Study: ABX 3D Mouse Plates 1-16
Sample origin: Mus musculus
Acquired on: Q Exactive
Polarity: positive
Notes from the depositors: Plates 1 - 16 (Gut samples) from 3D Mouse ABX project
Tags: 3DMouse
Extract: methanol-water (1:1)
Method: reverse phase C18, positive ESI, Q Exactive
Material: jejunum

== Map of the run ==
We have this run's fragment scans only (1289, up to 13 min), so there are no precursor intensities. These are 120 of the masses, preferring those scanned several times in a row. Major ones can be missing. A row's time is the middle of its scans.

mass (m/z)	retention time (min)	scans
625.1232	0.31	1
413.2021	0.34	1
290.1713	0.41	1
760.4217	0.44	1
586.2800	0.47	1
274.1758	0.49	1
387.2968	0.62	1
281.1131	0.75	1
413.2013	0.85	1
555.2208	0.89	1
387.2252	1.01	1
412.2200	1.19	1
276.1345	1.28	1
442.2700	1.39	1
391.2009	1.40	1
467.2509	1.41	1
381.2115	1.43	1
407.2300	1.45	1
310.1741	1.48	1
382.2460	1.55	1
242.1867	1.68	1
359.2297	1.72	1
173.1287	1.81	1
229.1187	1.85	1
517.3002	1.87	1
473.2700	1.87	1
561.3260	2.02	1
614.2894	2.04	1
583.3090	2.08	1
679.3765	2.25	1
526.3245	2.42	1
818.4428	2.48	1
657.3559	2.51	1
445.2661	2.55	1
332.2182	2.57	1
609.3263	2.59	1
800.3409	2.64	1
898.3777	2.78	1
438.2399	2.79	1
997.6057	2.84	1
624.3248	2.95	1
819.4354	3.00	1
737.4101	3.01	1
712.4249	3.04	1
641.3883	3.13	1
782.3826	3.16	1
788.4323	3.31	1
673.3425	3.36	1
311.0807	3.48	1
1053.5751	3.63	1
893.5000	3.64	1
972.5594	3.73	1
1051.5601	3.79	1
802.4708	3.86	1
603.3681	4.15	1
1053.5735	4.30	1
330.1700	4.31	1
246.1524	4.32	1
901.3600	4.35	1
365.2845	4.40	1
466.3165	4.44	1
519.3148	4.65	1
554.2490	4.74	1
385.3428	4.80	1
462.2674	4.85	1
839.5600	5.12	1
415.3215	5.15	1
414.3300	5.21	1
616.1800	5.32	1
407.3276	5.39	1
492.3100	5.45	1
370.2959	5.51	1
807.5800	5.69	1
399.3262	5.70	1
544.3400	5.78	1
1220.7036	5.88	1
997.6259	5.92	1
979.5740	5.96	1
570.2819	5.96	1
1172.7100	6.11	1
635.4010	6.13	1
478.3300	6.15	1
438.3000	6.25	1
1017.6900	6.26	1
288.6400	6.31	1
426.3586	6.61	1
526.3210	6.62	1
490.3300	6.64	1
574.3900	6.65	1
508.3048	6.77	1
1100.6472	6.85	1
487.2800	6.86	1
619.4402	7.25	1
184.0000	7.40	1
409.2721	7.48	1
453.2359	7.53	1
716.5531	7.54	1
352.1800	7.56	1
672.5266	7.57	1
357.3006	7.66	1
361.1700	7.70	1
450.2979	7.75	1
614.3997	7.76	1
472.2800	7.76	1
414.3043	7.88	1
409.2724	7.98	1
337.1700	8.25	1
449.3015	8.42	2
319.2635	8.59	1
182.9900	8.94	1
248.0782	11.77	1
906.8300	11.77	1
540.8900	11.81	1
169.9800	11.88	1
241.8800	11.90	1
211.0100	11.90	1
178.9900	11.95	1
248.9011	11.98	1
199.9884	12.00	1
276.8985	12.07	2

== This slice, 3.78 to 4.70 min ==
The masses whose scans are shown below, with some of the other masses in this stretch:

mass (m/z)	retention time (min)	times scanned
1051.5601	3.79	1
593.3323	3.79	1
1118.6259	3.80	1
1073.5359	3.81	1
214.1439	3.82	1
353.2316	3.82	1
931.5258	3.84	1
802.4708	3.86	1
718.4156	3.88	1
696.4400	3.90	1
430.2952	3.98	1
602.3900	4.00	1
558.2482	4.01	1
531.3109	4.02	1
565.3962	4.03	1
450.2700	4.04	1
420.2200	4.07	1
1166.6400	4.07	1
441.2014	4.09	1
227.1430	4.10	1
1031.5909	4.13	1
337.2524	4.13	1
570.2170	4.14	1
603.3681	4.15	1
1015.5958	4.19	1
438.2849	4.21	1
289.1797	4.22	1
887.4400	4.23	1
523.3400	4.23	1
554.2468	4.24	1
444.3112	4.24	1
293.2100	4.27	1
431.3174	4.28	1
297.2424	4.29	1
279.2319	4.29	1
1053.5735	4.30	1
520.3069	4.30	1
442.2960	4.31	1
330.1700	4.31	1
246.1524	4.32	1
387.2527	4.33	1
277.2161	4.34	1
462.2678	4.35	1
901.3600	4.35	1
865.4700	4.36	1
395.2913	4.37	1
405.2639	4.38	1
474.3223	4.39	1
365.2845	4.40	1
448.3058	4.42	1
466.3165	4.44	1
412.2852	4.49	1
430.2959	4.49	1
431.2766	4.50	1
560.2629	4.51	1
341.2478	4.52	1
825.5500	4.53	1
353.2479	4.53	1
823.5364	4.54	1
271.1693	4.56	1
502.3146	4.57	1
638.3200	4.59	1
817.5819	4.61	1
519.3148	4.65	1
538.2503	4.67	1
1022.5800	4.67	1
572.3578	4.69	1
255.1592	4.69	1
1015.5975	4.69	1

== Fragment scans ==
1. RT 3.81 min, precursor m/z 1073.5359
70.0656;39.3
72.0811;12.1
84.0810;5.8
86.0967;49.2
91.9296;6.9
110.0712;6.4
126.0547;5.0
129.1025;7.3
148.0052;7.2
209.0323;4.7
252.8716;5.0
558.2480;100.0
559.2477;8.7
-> Low-mass fragments fit 110.0712 C5H8N3+, 86.0967 C5H12N+, 84.0810 C5H10N+, 72.0811 C4H10N+, 70.0656 C4H8N+. Often a marker: 86.0967 (leucine or isoleucine immonium), 70.0656 (proline immonium); isomers are possible.

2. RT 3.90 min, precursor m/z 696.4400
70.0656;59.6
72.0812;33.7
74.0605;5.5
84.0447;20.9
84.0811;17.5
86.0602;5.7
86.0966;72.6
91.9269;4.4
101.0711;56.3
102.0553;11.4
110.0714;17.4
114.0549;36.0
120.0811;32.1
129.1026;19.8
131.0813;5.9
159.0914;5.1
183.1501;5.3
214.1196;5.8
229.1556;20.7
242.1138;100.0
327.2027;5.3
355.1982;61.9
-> Low-mass fragments fit 159.0914 C10H11N2+, 131.0813 C5H11N2O2+, 120.0811 C8H10N+, 114.0549 C5H8NO2+, 110.0714 C5H8N3+, 102.0553 C4H8NO2+, 101.0711 C4H9N2O+, 86.0966 C5H12N+, 86.0602 C4H8NO+, 84.0811 C5H10N+, 84.0447 C4H6NO+, 74.0605 C3H8NO+, 72.0812 C4H10N+, 70.0656 C4H8N+. Often a marker: 120.0811 (phenylalanine immonium), 110.0714 (histidine immonium), 86.0966 (leucine or isoleucine immonium); isomers are possible.

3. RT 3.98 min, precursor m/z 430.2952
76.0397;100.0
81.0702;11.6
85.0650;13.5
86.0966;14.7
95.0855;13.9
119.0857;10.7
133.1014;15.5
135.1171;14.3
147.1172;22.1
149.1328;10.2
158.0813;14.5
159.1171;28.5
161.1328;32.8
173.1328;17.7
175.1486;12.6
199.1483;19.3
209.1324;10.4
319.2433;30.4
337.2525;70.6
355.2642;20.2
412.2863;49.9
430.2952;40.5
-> Composition C26H40NO4+; not identified further. (p = 1.00). Class: Steroids and steroid derivatives.
Peaks:
430.2952 C26H40NO4+ precursor
412.2863 C26H38NO3+ loss of H2O
355.2642 C24H35O2+ loss of C2H5NO2
337.2525 C24H33O+ loss of C2H7NO3
319.2433 C24H31+
209.1324 C16H17+
199.1483 C15H19+
175.1486 C13H19+
173.1328 C13H17+
161.1328 C12H17+
159.1171 C12H15+
158.0813 C7H12NO3+
149.1328 C11H17+
147.1172 C11H15+
135.1171 C10H15+
133.1014 C10H13+
119.0857 C9H11+
95.0855 C7H11+
86.0966 C5H12N+
85.0650 C5H9O+
81.0702 C6H9+
76.0397 C2H6NO2+

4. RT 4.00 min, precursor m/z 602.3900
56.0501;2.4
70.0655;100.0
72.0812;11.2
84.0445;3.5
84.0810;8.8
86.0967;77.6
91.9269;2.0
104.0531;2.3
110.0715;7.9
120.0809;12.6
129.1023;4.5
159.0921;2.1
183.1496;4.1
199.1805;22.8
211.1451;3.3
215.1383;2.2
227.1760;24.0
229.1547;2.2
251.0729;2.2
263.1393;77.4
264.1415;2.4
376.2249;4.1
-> Ion C32H52N5O6+, likely [M+H]+ of C32H51N5O6; structure open. (p = 0.99). Class: Polypeptides.
Peaks:
376.2249 C20H30N3O4+
263.1393 C14H19N2O3+
227.1760 C12H23N2O2+
199.1805 C11H23N2O+
183.1496 C10H19N2O+
120.0809 C8H10N+
110.0715 C5H8N3+
86.0967 C5H12N+
84.0810 C5H10N+
72.0812 C4H10N+
70.0655 C4H8N+

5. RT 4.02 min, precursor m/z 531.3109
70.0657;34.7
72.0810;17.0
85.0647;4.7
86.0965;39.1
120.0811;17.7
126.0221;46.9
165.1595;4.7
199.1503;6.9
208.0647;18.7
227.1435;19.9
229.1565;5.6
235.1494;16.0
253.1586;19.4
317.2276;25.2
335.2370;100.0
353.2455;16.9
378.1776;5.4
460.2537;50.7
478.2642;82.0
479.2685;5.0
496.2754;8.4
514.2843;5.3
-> Ion C26H47N2O7S+, likely [M+NH4]+ of C26H43NO7S; structure open. (p = 0.94). Class: Steroids and steroid derivatives.
Peaks:
514.2843 C26H44NO7S+ loss of NH3
496.2754 C26H42NO6S+ loss of H2O + NH3
478.2642 C26H40NO5S+ loss of 2 H2O + NH3
460.2537 C26H38NO4S+
353.2455 C19H33N2O4+ loss of C7H14O3S
235.1494 C18H19+
227.1435 C16H19O+
208.0647 C7H14NO4S+
126.0221 C2H8NO3S+
120.0811 C8H10N+
86.0965 C5H12N+
85.0647 C5H9O+
72.0810 C4H10N+
70.0657 C4H8N+
Possible structures for C26H43NO7S [M+NH4]+ (probability):
44% 7-oxo-taurodeoxycholate, CC(CCC(=O)NCCS(=O)(=O)O)C1CCC2C3C(=O)CC4CC(O)CCC4(C)C3CC(O)C12C
56% other

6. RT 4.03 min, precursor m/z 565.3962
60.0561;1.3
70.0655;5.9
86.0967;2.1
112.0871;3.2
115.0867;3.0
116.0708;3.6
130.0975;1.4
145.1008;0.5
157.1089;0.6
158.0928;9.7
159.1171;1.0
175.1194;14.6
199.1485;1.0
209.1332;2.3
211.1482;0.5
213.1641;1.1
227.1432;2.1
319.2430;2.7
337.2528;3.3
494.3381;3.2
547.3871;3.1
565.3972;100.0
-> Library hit: Arg-CA; C30H52N4O6; [M+H]+; CC(CCC(=O)NC(CCCNC(=N)N)C(=O)O)C1CCC2C3C(O)CC4CC(O)CCC4(C)C3CC(O)C12C.
Peaks:
565.3972 C30H53N4O6+ precursor
547.3871 C30H51N4O5+ loss of H2O
494.3381 C30H44N3O3+
227.1432 C16H19O+
213.1641 C16H21+
209.1332 C16H17+
175.1194 C6H15N4O2+ (piece *NC(CCCNC(=N)N)C(=O)O)
158.0928 C6H12N3O2+ (piece *C(CCCNC(=N)N)C(=O)O)
130.0975 C5H12N3O+
116.0708 C5H10NO2+
115.0867 C5H11N2O+
112.0871 C5H10N3+

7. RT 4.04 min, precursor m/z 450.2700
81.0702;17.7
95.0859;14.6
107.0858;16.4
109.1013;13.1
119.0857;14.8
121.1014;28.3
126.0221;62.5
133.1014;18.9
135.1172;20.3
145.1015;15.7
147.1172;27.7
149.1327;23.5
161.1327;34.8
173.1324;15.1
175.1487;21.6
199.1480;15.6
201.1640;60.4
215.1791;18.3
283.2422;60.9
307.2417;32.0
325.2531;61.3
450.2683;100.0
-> [M+H-2H2O]+ of C25H43NO6S; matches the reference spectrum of CC(CC(=O)NCCS(=O)(=O)O)C1CCC2C3C(O)CC4CC(O)CCC4(C)C3CCC12C.
Peaks:
450.2683 C25H40NO4S+ precursor
325.2531 C23H33O+ loss of C2H7NO3S
307.2417 C23H31+
283.2422 C21H31+ loss of C4H9NO4S
215.1791 C16H23+
201.1640 C15H21+
199.1480 C15H19+
175.1487 C13H19+
173.1324 C13H17+
161.1327 C12H17+
149.1327 C11H17+
147.1172 C11H15+
145.1015 C11H13+
135.1172 C10H15+
133.1014 C10H13+
126.0221 C2H8NO3S+
121.1014 C9H13+
119.0857 C9H11+
109.1013 C8H13+
107.0858 C8H11+

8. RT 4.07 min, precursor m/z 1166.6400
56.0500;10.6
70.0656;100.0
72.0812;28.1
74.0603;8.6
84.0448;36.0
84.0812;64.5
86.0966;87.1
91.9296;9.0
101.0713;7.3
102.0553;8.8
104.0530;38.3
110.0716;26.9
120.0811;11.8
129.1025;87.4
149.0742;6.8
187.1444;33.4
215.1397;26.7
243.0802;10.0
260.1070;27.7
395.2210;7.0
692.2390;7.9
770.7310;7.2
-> Low-mass fragments fit 120.0811 C8H10N+, 110.0716 C5H8N3+, 102.0553 C4H8NO2+, 101.0713 C4H9N2O+, 86.0966 C5H12N+, 84.0812 C5H10N+, 84.0448 C4H6NO+, 74.0603 C3H8NO+, 72.0812 C4H10N+, 70.0656 C4H8N+, 56.0500 C3H6N+. Often a marker: 110.0716 (histidine immonium), 86.0966 (leucine or isoleucine immonium), 84.0812 (lysine or pipecolate immonium); isomers are possible.

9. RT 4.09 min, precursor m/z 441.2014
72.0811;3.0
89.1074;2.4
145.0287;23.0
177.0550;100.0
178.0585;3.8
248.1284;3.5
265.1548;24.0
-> Tentative: Diferuloyl putrescine (C24H28N2O6, [M+H]+), O=C(C=Cc1ccc(O)c(OC)c1)NCCCCNC(=O)C=Cc1ccc(O)c(OC)c1, or a close isomer. Compound class: Benzenoids / Phenols.
Peaks:
265.1548 C14H21N2O3+ loss of C10H8O3
248.1284 C14H18NO3+ loss of C10H11NO3
177.0550 C10H9O3+
145.0287 C9H5O2+

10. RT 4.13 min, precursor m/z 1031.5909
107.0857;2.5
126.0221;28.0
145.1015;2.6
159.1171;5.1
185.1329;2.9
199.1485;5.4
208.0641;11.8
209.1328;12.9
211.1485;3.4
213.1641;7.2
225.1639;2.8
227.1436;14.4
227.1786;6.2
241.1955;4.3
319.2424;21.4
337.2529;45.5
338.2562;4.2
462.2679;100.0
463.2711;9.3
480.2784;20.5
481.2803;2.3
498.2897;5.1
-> Composition C52H91N2O14S2+; not identified further. (p = 1.00). Class: Steroids and steroid derivatives.
Peaks:
462.2679 C26H40NO4S+
241.1955 C18H25+
227.1436 C16H19O+
213.1641 C16H21+
208.0641 C7H14NO4S+
199.1485 C15H19+
159.1171 C12H15+
126.0221 C2H8NO3S+

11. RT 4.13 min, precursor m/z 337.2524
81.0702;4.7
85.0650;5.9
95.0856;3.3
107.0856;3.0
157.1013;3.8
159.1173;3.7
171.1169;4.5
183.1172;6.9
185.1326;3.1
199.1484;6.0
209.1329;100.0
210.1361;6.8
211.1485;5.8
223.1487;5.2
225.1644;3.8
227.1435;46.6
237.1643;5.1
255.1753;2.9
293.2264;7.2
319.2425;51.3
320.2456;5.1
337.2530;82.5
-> Ion formula probably C24H33O+. (p = 0.84).
Peaks:
337.2530 C24H33O+ precursor
319.2425 C24H31+ loss of H2O
293.2264 C22H29+ loss of C2H4O
237.1643 C18H21+ loss of C6H12O
227.1435 C16H19O+ loss of C8H14
223.1487 C17H19+ loss of C7H14O
211.1485 C16H19+ loss of C8H14O
209.1329 C16H17+ loss of C8H16O
199.1484 C15H19+ loss of C9H14O
183.1172 C14H15+ loss of C10H18O
171.1169 C13H15+ loss of C11H18O
85.0650 C5H9O+
81.0702 C6H9+

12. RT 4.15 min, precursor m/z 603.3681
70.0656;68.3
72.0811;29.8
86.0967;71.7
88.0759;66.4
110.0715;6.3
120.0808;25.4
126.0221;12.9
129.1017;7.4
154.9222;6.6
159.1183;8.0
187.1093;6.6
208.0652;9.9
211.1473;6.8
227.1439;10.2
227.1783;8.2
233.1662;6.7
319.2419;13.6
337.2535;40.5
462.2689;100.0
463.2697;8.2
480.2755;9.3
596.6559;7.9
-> Low-mass fragments fit 120.0808 C8H10N+, 110.0715 C5H8N3+, 88.0759 C4H10NO+, 86.0967 C5H12N+, 72.0811 C4H10N+, 70.0656 C4H8N+. Often a marker: 120.0808 (phenylalanine immonium), 86.0967 (leucine or isoleucine immonium), 70.0656 (proline immonium); isomers are possible.

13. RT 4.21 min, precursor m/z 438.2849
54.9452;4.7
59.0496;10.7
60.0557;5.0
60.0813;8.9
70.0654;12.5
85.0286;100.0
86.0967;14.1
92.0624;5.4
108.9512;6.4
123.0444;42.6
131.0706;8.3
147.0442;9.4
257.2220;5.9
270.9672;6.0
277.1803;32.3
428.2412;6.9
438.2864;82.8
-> Lipid: CAR 17:4;O2 (C24H39NO6, [M+H]+). Only the carbons, unsaturation and extra oxygens of the chain are known.
Peaks:
438.2864 C24H40NO6+ precursor
277.1803 C17H25O3+ loss of C7H15NO3
147.0442 C9H7O2+
131.0706 C6H11O3+
123.0444 C7H7O2+
86.0967 C5H12N+
85.0286 C4H5O2+
70.0654 C4H8N+
60.0813 C3H10N+
59.0496 C3H7O+

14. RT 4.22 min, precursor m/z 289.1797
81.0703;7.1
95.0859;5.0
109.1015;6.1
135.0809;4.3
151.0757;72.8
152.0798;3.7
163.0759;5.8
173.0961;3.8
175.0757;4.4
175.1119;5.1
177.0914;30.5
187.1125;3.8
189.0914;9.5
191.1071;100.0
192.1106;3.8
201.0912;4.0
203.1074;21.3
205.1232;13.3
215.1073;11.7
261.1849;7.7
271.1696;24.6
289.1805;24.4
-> Composition C18H25O3+; not identified further. (p = 0.99).
Peaks:
289.1805 C18H25O3+ precursor
271.1696 C18H23O2+ loss of H2O
261.1849 C17H25O2+ loss of CO
215.1073 C14H15O2+ loss of C4H10O
205.1232 C13H17O2+ loss of C5H8O
203.1074 C13H15O2+ loss of C5H10O
201.0912 C13H13O2+ loss of C5H12O
191.1071 C12H15O2+ loss of C6H10O
189.0914 C12H13O2+ loss of C6H12O
177.0914 C11H13O2+ loss of C7H12O
175.1119 C12H15O+ loss of C6H10O2
175.0757 C11H11O2+ loss of C7H14O
163.0759 C10H11O2+ loss of C8H14O
151.0757 C9H11O2+ loss of C9H14O
135.0809 C9H11O+ loss of C9H14O2
109.1015 C8H13+ loss of C10H12O3
95.0859 C7H11+ loss of C11H14O3
81.0703 C6H9+

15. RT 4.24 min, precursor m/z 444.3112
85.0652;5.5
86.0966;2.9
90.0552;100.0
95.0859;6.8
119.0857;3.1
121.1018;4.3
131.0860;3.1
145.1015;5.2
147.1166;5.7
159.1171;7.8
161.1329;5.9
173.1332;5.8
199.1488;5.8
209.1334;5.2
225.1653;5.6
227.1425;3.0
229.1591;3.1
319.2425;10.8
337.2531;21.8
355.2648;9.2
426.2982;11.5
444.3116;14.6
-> Ion C27H42NO4+, likely [M+H-2H2O]+ of C27H45NO6; structure open. (p = 0.81). Class: Steroids and steroid derivatives.
Peaks:
444.3116 C27H42NO4+ precursor
355.2648 C24H35O2+ loss of C3H7NO2
337.2531 C24H33O+ loss of C3H9NO3
319.2425 C24H31+
209.1334 C16H17+
199.1488 C15H19+
173.1332 C13H17+
161.1329 C12H17+
159.1171 C12H15+
147.1166 C11H15+
145.1015 C11H13+
121.1018 C9H13+
95.0859 C7H11+
90.0552 C3H8NO2+
85.0652 C5H9O+
Possible structures for C27H45NO6 [M+H-2H2O]+ (probability):
22% Ala-aMCA, CC(NC(=O)CCC(C)C1CCC2C3C(O)C(O)C4CC(O)CCC4(C)C3CCC12C)C(=O)O (in silico)
78% other

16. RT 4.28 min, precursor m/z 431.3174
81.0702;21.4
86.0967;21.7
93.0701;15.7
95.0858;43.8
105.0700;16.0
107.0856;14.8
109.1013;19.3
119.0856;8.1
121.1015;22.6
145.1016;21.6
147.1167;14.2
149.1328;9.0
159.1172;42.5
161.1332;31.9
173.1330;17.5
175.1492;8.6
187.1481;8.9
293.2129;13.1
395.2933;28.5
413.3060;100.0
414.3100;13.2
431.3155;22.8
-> Formula only (level 4): ion C27H43O4+; adduct uncertain.
Peaks:
431.3155 C27H43O4+ precursor
413.3060 C27H41O3+ loss of H2O
293.2129 C18H29O3+ loss of C9H14O
187.1481 C14H19+
175.1492 C13H19+
173.1330 C13H17+
161.1332 C12H17+
159.1172 C12H15+
149.1328 C11H17+
147.1167 C11H15+
145.1016 C11H13+
121.1015 C9H13+
119.0856 C9H11+
109.1013 C8H13+
107.0856 C8H11+
105.0700 C8H9+
95.0858 C7H11+
93.0701 C7H9+
81.0702 C6H9+

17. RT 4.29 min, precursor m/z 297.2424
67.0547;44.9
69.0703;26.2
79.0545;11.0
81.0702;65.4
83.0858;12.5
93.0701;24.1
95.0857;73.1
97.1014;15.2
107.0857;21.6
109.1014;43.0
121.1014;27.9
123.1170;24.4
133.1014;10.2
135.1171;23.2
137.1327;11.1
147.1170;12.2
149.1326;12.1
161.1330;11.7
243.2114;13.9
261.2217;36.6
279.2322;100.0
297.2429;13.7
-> Composition C18H33O3+; not identified further. (p = 1.00).
Peaks:
297.2429 C18H33O3+ precursor
279.2322 C18H31O2+ loss of H2O
261.2217 C18H29O+ loss of 2 H2O
243.2114 C18H27+ loss of 3 H2O
161.1330 C12H17+
149.1326 C11H17+ loss of C7H16O3
147.1170 C11H15+
137.1327 C10H17+ loss of C8H16O3
135.1171 C10H15+ loss of C8H18O3
133.1014 C10H13+
123.1170 C9H15+ loss of C9H18O3
121.1014 C9H13+ loss of C9H20O3
109.1014 C8H13+ loss of C10H20O3
107.0857 C8H11+ loss of C10H22O3
97.1014 C7H13+
95.0857 C7H11+
93.0701 C7H9+
83.0858 C6H11+
81.0702 C6H9+
79.0545 C6H7+
69.0703 C5H9+
67.0547 C5H7+

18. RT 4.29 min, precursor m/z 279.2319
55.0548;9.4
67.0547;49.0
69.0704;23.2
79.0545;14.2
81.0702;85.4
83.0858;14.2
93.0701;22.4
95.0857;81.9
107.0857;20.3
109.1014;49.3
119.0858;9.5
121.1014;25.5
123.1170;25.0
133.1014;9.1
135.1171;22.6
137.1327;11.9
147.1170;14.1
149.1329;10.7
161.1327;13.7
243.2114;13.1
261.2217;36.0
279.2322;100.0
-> Composition C18H31O2+; not identified further. (p = 1.00). Class: Fatty Acyls.
Peaks:
279.2322 C18H31O2+ precursor
261.2217 C18H29O+ loss of H2O
243.2114 C18H27+ loss of 2 H2O
161.1327 C12H17+ loss of C6H14O2
149.1329 C11H17+ loss of C7H14O2
147.1170 C11H15+ loss of C7H16O2
137.1327 C10H17+ loss of C8H14O2
135.1171 C10H15+ loss of C8H16O2
133.1014 C10H13+ loss of C8H18O2
123.1170 C9H15+ loss of C9H16O2
121.1014 C9H13+ loss of C9H18O2
119.0858 C9H11+ loss of C9H20O2
109.1014 C8H13+ loss of C10H18O2
107.0857 C8H11+ loss of C10H20O2
95.0857 C7H11+ loss of C11H20O2
93.0701 C7H9+ loss of C11H22O2
83.0858 C6H11+ loss of C12H20O2
81.0702 C6H9+ loss of C12H22O2
79.0545 C6H7+
69.0704 C5H9+
67.0547 C5H7+
55.0548 C4H7+

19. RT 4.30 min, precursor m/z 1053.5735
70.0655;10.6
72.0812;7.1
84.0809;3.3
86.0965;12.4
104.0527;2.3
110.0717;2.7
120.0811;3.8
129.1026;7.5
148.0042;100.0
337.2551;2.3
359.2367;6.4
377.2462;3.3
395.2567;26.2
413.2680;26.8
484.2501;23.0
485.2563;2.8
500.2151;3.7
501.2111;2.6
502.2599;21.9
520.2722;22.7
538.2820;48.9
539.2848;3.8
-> Composition C52H90N2NaO14S2+; not identified further. (p = 1.00). Class: Steroids and steroid derivatives.
Peaks:
86.0965 C5H12N+
72.0812 C4H10N+
70.0655 C4H8N+
Possible structures for C26H45NO7S [2M+Na]+ (probability):
13% taurohyocholic acid, CC(CCC(=O)NCCS(=O)(=O)O)C1CCC2C3C(O)C(O)C4CC(O)CCC4(C)C3CCC12C
7% Taurocholic acid, CC(CCC(=O)NCCS(=O)(=O)O)C1CCC2C3C(O)CC4CC(O)CCC4(C)C3CC(O)C12C
80% other

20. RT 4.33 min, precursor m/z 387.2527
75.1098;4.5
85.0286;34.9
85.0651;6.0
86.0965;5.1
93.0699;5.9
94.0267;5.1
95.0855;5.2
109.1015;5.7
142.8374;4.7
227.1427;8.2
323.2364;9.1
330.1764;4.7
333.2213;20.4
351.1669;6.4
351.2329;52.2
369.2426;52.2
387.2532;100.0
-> Ion formula probably C24H35O4+. (p = 0.80).
Peaks:
387.2532 C24H35O4+ precursor
369.2426 C24H33O3+ loss of H2O
351.2329 C24H31O2+ loss of 2 H2O
333.2213 C24H29O+ loss of 3 H2O
323.2364 C23H31O+ loss of CH2O2 + H2O
227.1427 C16H19O+ loss of C8H16O3
109.1015 C8H13+
95.0855 C7H11+
93.0699 C7H9+
85.0651 C5H9O+
85.0286 C4H5O2+

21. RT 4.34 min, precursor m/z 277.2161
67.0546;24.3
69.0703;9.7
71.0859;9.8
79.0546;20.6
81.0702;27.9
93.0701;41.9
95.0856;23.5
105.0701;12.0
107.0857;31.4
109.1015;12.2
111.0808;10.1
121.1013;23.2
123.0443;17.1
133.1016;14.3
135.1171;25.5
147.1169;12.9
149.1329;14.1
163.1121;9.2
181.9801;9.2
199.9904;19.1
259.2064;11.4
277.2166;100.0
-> Composition C18H29O2+; not identified further. (p = 1.00).
Peaks:
277.2166 C18H29O2+ precursor
259.2064 C18H27O+ loss of H2O
163.1121 C11H15O+ loss of C7H14O
149.1329 C11H17+ loss of C7H12O2
147.1169 C11H15+ loss of C7H14O2
135.1171 C10H15+ loss of C8H14O2
133.1016 C10H13+ loss of C8H16O2
123.0443 C7H7O2+ loss of C11H22
121.1013 C9H13+ loss of C9H16O2
111.0808 C7H11O+ loss of C11H18O
109.1015 C8H13+ loss of C10H16O2
107.0857 C8H11+ loss of C10H18O2
105.0701 C8H9+ loss of C10H20O2
95.0856 C7H11+ loss of C11H18O2
93.0701 C7H9+ loss of C11H20O2
81.0702 C6H9+ loss of C12H20O2
79.0546 C6H7+ loss of C12H22O2
71.0859 C5H11+
69.0703 C5H9+
67.0546 C5H7+

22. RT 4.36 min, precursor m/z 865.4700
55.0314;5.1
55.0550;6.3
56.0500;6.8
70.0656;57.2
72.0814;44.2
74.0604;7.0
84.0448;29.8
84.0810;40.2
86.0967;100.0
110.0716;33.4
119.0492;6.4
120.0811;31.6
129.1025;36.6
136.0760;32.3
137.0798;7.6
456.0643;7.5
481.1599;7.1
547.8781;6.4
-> Low-mass fragments fit 136.0760 C8H10NO+, 120.0811 C8H10N+, 110.0716 C5H8N3+, 86.0967 C5H12N+, 84.0810 C5H10N+, 84.0448 C4H6NO+, 74.0604 C3H8NO+, 72.0814 C4H10N+, 70.0656 C4H8N+, 56.0500 C3H6N+, 55.0550 C4H7+. Often a marker: 136.0760 (tyrosine immonium), 120.0811 (phenylalanine immonium), 110.0716 (histidine immonium); isomers are possible.

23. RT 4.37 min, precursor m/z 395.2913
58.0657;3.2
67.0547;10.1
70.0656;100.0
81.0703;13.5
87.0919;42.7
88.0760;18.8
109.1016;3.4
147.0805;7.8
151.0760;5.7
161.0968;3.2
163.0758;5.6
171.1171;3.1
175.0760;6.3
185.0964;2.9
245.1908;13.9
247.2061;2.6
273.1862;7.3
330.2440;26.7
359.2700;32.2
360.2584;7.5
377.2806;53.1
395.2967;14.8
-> Ion C22H39N2O4+, likely [M+H]+ of C22H38N2O4; structure open. (p = 0.84).
Peaks:
377.2806 C22H37N2O3+ loss of H2O
359.2700 C22H35N2O2+ loss of 2 H2O
330.2440 C21H32NO2+
245.1908 C17H25O+ loss of C5H14N2O3
175.0760 C11H11O2+
163.0758 C10H11O2+
151.0760 C9H11O2+
147.0805 C10H11O+
88.0760 C4H10NO+
87.0919 C4H11N2+
81.0703 C6H9+
70.0656 C4H8N+
67.0547 C5H7+

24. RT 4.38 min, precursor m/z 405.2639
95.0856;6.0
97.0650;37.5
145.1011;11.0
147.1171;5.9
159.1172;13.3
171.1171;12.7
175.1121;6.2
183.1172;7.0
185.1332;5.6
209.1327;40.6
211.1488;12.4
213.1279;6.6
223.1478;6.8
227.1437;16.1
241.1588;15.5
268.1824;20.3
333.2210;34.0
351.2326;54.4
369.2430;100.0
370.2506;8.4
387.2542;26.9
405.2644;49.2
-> [M+H]+ of C24H36O5; a weak lead is 7alpha,12alpha-dihydroxy-3-oxochol-4-en-24-oate, CC(CCC(=O)O)C1CCC2C3C(O)CC4=CC(=O)CCC4(C)C3CC(O)C12C or something close to it. (p = 0.51). Class: Steroids and steroid derivatives.
Peaks:
405.2644 C24H37O5+ precursor
387.2542 C24H35O4+ loss of H2O
369.2430 C24H33O3+ loss of 2 H2O
351.2326 C24H31O2+ loss of 3 H2O
333.2210 C24H29O+
268.1824 C19H24O+•
241.1588 C17H21O+ loss of C7H16O4
227.1437 C16H19O+ loss of C8H18O4
213.1279 C15H17O+ loss of C9H20O4
211.1488 C16H19+ loss of C8H18O5
209.1327 C16H17+
185.1332 C14H17+
183.1172 C14H15+
175.1121 C12H15O+
171.1171 C13H15+
159.1172 C12H15+
147.1171 C11H15+
145.1011 C11H13+
97.0650 C6H9O+
95.0856 C7H11+
Possible structures for C24H36O5 [M+H]+ (probability):
36% 7alpha,12alpha-dihydroxy-3-oxochol-4-en-24-oate, CC(CCC(=O)O)C1CCC2C3C(O)CC4=CC(=O)CCC4(C)C3CC(O)C12C
12% 3alpha,12alpha-Dihydroxy-6-oxo-5beta-chol-7-en-24-oic Acid, CC(CCC(=O)O)C1CCC2C3=CC(=O)C4CC(O)CCC4(C)C3CC(O)C21C
52% other

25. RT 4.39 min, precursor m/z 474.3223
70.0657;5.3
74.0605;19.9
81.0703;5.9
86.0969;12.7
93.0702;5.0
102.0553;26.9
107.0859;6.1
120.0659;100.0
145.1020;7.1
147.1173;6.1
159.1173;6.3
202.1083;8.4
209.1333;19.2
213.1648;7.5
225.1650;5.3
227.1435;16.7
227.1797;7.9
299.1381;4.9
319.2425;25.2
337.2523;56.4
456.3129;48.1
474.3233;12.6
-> Composition C28H44NO5+; not identified further. (p = 1.00). Class: Steroids and steroid derivatives.
Peaks:
474.3233 C28H44NO5+ precursor
456.3129 C28H42NO4+ loss of H2O
337.2523 C24H33O+ loss of C4H11NO4
227.1797 C17H23+
227.1435 C16H19O+
225.1650 C17H21+
213.1648 C16H21+
209.1333 C16H17+
202.1083 C9H16NO4+
159.1173 C12H15+
147.1173 C11H15+
145.1020 C11H13+
120.0659 C4H10NO3+
107.0859 C8H11+
102.0553 C4H8NO2+
93.0702 C7H9+
86.0969 C5H12N+
81.0703 C6H9+
74.0605 C3H8NO+
70.0657 C4H8N+

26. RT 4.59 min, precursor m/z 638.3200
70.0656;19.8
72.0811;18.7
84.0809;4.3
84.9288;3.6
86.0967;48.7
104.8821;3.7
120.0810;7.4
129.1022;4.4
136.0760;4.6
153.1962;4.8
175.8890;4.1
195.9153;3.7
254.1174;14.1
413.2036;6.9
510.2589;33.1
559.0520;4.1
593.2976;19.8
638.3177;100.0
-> Mass differences fit CH3NO to 593.2976. Low-mass fragments fit 136.0760 C8H10NO+, 120.0810 C8H10N+, 86.0967 C5H12N+, 84.0809 C5H10N+, 72.0811 C4H10N+, 70.0656 C4H8N+. Often a marker: 120.0810 (phenylalanine immonium), 86.0967 (leucine or isoleucine immonium), 70.0656 (proline immonium); isomers are possible.

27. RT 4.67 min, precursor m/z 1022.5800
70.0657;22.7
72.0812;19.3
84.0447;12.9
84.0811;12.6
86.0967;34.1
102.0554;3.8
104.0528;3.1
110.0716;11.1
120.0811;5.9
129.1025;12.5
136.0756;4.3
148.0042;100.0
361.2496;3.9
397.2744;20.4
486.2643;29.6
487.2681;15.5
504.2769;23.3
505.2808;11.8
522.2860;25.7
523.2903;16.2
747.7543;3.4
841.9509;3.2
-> Low-mass fragments fit 120.0811 C8H10N+, 110.0716 C5H8N3+, 86.0967 C5H12N+, 84.0811 C5H10N+, 84.0447 C4H6NO+, 72.0812 C4H10N+, 70.0657 C4H8N+. Often a marker: 86.0967 (leucine or isoleucine immonium), 70.0657 (proline immonium); isomers are possible.

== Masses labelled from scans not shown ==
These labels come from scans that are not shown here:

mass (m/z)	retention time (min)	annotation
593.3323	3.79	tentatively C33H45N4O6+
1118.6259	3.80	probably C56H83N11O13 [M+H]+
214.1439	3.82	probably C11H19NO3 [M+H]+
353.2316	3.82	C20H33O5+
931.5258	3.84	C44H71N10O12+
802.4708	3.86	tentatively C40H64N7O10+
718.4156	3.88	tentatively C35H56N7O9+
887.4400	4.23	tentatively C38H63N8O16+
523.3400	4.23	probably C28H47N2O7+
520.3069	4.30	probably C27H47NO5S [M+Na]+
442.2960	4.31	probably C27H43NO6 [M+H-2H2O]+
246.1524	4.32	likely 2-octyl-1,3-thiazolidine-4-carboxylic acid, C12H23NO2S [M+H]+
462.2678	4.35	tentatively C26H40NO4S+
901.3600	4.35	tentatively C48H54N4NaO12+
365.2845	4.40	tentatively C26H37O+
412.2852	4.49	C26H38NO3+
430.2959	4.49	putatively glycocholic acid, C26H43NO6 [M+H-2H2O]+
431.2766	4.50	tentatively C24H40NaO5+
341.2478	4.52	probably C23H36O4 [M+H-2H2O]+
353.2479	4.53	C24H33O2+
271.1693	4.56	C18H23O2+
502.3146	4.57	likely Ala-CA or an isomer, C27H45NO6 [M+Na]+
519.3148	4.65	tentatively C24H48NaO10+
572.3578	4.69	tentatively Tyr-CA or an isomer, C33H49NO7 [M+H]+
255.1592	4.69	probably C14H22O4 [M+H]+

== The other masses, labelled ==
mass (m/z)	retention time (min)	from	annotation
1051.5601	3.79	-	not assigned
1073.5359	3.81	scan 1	not assigned
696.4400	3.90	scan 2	not assigned
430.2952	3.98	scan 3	C26H40NO4+
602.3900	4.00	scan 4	probably C32H51N5O6 [M+H]+
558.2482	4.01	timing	probably [M+2Na-H]+ of the molecule that gives 531.3109 (C26H43NO7S)
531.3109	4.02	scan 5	probably C26H43NO7S [M+NH4]+
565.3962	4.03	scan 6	putatively Arg-CA, C30H52N4O6 [M+H]+
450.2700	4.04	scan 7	putatively CC(CC(=O)NCCS(=O)(=O)O)C1CCC2C3C(O)CC4CC(O)CCC4(C)C3CCC12C, C25H43NO6S [M+H-2H2O]+
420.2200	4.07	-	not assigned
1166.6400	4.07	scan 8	not assigned
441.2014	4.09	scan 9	tentatively Diferuloyl putrescine or an isomer, C24H28N2O6 [M+H]+
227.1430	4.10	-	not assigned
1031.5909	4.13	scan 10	C52H91N2O14S2+
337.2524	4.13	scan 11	tentatively C24H33O+
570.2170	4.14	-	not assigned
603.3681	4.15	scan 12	not assigned
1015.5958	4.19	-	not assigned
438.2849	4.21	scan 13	CAR 17:4;O2, C24H39NO6 [M+H]+
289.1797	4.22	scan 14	C18H25O3+
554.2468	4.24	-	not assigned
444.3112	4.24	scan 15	probably C27H45NO6 [M+H-2H2O]+
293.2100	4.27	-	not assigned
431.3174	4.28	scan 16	C27H43O4+
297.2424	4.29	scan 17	C18H33O3+
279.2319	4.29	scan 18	C18H31O2+
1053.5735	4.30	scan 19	C52H90N2NaO14S2+
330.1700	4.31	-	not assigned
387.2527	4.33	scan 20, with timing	probably [M+H-H2O]+ of the molecule that gives 405.2639 (C24H36O5)
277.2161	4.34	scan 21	C18H29O2+
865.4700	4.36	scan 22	not assigned
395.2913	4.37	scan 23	probably C22H38N2O4 [M+H]+
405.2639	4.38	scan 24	tentatively 7alpha,12alpha-dihydroxy-3-oxochol-4-en-24-oate or an isomer, C24H36O5 [M+H]+
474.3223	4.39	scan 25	C28H44NO5+
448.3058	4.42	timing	probably [M+H-H2O]+ of the molecule that gives 430.2959 (putatively glycocholic acid)
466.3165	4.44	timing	probably [M+H]+ of the molecule that gives 430.2959 (putatively glycocholic acid)
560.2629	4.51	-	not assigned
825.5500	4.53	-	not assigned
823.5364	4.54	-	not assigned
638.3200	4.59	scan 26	not assigned
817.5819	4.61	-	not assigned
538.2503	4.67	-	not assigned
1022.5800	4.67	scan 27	not assigned
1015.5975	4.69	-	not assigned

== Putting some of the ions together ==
- At 4.02 min, 2 masses probably come from one molecule, C26H43NO7S: 531.3109 [M+NH4]+ and 558.2482 [M+2Na-H]+.
- At 4.38 min, 2 masses probably come from one molecule, tentatively 7alpha,12alpha-dihydroxy-3-oxochol-4-en-24-oate or an isomer (C24H36O5): 405.2639 [M+H]+ and 387.2527 [M+H-H2O]+.
- At 4.49 min, 3 masses probably come from one molecule, putatively glycocholic acid (C26H43NO6): 430.2959 [M+H-2H2O]+, 466.3165 [M+H]+ and 448.3058 [M+H-H2O]+.